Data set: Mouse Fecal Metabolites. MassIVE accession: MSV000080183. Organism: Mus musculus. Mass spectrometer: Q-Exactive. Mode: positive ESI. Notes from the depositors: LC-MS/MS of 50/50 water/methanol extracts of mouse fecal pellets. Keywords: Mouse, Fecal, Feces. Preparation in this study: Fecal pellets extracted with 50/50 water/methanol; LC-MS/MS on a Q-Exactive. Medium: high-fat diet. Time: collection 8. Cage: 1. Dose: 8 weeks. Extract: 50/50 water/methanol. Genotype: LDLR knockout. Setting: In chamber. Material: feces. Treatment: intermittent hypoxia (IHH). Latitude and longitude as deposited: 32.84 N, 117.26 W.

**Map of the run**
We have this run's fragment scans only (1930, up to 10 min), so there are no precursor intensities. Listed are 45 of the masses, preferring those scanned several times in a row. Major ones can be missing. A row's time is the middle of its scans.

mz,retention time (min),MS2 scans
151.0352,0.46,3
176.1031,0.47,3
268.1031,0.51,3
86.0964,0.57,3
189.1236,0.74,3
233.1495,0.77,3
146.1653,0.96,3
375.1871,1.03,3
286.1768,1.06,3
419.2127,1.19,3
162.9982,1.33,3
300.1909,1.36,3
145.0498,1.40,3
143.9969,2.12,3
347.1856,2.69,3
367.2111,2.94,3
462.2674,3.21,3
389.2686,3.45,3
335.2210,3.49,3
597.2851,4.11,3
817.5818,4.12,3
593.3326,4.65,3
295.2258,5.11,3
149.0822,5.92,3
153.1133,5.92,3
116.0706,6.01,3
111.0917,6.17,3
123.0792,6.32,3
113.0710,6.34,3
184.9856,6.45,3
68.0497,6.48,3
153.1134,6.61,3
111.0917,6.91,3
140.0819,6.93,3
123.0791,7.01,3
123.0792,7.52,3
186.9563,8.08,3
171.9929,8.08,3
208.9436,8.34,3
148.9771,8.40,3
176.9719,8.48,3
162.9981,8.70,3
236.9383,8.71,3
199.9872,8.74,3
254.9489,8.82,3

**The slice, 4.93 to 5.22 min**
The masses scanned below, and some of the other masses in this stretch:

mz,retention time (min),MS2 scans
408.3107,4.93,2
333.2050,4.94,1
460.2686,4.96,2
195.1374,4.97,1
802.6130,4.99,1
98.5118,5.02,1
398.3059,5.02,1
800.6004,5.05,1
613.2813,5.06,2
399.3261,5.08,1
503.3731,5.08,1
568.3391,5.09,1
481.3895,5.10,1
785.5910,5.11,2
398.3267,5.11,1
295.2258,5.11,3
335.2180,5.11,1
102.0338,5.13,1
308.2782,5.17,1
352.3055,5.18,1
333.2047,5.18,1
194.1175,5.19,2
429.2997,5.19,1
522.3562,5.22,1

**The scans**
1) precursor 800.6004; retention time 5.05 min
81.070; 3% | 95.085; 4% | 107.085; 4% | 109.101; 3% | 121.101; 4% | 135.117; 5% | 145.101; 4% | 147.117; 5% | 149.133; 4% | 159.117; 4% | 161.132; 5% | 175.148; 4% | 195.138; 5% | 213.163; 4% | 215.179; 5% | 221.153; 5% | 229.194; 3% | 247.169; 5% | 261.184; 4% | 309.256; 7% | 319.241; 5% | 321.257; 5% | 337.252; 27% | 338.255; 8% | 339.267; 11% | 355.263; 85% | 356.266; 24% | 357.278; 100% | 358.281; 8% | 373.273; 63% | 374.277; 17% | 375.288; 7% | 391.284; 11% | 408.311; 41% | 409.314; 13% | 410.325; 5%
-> Ion formula probably C48H82NO8+. This ion alone may not settle the call. (p = 0.71)

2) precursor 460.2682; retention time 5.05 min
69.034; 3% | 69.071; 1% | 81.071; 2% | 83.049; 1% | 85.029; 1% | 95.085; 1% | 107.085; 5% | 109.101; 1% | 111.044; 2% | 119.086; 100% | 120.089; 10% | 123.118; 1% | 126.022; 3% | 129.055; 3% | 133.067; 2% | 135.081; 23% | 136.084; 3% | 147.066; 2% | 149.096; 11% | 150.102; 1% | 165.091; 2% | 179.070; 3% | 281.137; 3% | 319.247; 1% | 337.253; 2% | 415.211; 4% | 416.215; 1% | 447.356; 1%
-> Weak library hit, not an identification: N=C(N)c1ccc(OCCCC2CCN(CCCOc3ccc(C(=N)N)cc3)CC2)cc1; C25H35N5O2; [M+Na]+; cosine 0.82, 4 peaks. Formula: undetermined. Small ions: 119.086 C9H11+, 107.085 C8H11+.

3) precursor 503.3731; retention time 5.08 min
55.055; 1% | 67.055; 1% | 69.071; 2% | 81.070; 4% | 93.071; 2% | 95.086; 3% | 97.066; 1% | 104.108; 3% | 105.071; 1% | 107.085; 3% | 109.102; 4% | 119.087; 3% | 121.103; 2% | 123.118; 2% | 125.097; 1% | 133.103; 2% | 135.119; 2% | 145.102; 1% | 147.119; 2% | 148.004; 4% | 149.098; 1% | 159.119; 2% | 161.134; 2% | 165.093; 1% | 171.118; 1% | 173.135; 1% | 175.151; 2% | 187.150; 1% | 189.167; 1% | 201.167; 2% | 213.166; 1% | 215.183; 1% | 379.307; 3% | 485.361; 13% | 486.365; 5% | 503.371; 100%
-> Ion formula probably C29H52NaO5+.

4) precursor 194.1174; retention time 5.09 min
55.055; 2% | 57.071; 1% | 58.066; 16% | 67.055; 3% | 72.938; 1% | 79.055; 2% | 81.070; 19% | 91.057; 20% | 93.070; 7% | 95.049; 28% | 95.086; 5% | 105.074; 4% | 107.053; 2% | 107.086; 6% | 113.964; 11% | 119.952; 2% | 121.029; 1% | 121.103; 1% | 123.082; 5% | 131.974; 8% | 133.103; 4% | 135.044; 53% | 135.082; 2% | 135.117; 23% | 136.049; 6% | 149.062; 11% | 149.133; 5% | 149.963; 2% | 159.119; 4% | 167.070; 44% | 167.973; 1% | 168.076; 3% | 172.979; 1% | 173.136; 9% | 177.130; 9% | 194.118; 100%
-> Likely formula C11H15NO2 ([M+H]+, ion C11H16NO2+). A better scan would help confirm this. (p = 0.71)

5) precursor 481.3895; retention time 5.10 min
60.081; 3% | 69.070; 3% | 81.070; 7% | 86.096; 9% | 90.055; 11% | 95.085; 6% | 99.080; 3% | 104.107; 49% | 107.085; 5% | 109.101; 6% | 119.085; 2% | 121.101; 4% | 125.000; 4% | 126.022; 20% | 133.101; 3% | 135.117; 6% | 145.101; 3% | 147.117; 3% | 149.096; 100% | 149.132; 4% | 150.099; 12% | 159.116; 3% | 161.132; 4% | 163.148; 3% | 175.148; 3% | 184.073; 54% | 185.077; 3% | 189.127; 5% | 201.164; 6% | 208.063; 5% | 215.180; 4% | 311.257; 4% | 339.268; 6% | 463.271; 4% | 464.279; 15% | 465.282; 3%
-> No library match. Formula: undetermined. Small ions: 104.107 C5H14NO+, 95.085 C7H11+, 90.055 C3H8NO2+, 86.096 C5H12N+, 81.070 C6H9+.

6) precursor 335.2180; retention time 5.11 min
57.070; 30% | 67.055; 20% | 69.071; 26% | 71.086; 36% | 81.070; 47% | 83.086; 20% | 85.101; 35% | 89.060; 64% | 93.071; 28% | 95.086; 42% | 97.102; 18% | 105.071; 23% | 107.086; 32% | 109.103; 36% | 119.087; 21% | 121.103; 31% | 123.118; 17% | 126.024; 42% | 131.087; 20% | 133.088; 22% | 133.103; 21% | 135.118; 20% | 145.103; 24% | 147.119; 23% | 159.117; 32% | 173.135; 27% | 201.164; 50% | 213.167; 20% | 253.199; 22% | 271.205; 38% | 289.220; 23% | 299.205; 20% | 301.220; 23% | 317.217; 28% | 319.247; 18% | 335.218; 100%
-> Likely formula C18H32O4 ([M+Na]+, ion C18H32NaO4+). A better scan would help confirm this. (p = 0.73)

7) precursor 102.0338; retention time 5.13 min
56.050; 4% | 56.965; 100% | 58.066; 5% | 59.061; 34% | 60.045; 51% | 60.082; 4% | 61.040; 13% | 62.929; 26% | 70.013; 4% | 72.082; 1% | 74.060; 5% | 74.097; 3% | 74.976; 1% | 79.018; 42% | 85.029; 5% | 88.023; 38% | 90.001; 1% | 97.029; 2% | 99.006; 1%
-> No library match. Formula: undetermined.

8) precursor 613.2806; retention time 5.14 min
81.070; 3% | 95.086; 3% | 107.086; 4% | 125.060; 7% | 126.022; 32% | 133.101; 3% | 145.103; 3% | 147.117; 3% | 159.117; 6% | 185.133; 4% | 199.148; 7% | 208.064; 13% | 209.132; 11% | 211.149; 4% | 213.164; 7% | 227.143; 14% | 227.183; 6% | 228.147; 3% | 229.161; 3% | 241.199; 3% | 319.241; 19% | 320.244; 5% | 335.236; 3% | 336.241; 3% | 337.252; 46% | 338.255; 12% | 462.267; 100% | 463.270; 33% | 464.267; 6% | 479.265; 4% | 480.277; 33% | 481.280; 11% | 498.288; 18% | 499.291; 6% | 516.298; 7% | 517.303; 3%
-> Tentatively 3-Sulfocholyltaurine, CC(CCC(=O)NCCS(=O)(=O)O)C1CCC2C3C(O)CC4CC(OS(=O)(=O)O)CCC4(C)C3CC(O)C12C or a related isomer (C26H45NO10S2, [M+NH4]+). (p = 0.52). Class: Steroids and steroid derivatives.
Ranked candidates for C26H45NO10S2 [M+NH4]+: 0.28 3-Sulfocholyltaurine, CC(CCC(=O)NCCS(=O)(=O)O)C1CCC2C3C(O)CC4CC(OS(=O)(=O)O)CCC4(C)C3CC(O)C12C; 0.14 CC(CCC(=O)NCCS(=O)(=O)O)C1CCC2C3C(OS(=O)(=O)O)CC4CC(O)CCC4(C)C3CC(O)C12C; 0.03 CC(CCC(=O)NCCS(=O)(=O)O)C1CCC2C3C(O)CC4CC(O)CCC4(C)C3CC(OS(=O)(=O)O)C12C (in silico); 0.55 something else

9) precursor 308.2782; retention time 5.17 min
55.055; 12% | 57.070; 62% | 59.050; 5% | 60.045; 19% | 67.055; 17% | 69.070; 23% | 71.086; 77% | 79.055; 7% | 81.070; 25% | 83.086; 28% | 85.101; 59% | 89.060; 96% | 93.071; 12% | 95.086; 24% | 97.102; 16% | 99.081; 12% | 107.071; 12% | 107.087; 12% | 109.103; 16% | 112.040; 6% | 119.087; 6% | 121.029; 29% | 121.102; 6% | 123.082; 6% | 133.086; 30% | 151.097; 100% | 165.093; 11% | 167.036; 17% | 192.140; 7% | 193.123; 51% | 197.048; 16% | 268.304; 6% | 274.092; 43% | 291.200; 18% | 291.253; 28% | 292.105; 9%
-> Tentatively 2-[2-(2-decoxyethoxy)ethoxy]ethanol, CCCCCCCCCCOCCOCCOCCO or a related isomer (C16H34O4, [M+NH4]+). (p = 0.50). Class: Organooxygen compounds.
Ranked candidates for C16H34O4 [M+NH4]+: 0.38 2-[2-(2-decoxyethoxy)ethoxy]ethanol, CCCCCCCCCCOCCOCCOCCO; 0.04 2-[2-[2-(7-methylnonoxy)ethoxy]ethoxy]ethanol, CCC(C)CCCCCCOCCOCCOCCO; 0.04 2-[2-[2-(8-methylnonoxy)ethoxy]ethoxy]ethanol, CC(C)CCCCCCCOCCOCCOCCO; 0.03 2-[2-[2-(3-methylnonoxy)ethoxy]ethoxy]ethanol, CCCCCCC(C)CCOCCOCCOCCO; 0.51 something else

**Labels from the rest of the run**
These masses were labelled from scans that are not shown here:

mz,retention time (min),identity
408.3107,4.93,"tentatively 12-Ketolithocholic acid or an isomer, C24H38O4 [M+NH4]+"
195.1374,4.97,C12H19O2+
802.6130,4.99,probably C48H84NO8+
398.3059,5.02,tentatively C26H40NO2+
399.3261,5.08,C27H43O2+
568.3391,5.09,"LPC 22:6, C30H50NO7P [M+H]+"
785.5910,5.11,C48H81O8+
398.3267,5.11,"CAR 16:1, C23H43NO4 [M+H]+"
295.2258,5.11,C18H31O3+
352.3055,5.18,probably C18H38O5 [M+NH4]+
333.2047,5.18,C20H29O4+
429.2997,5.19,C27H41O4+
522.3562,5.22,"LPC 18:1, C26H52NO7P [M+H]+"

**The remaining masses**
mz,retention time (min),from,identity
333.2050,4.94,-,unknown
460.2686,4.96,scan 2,unknown
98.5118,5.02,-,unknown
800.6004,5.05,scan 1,tentatively C48H82NO8+
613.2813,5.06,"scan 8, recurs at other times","tentatively 3-Sulfocholyltaurine or an isomer, C26H45NO10S2 [M+NH4]+ (perhaps background, or a peak's tail)"
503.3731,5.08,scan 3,tentatively C29H52NaO5+
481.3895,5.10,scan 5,unknown
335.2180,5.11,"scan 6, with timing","probably C18H32O4 [M+Na]+, though it may just be [M+2Na-H]+ of the molecule that gives 308.2782 (tentatively 2-[2-(2-decoxyethoxy)ethoxy]ethanol or an isomer), usually a lab contaminant"
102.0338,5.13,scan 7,unknown
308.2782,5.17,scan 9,"tentatively 2-[2-(2-decoxyethoxy)ethoxy]ethanol or an isomer, C16H34O4 [M+NH4]+, usually a lab contaminant"
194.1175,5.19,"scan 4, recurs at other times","probably C11H15NO2 [M+H]+ (perhaps background, or a peak's tail)"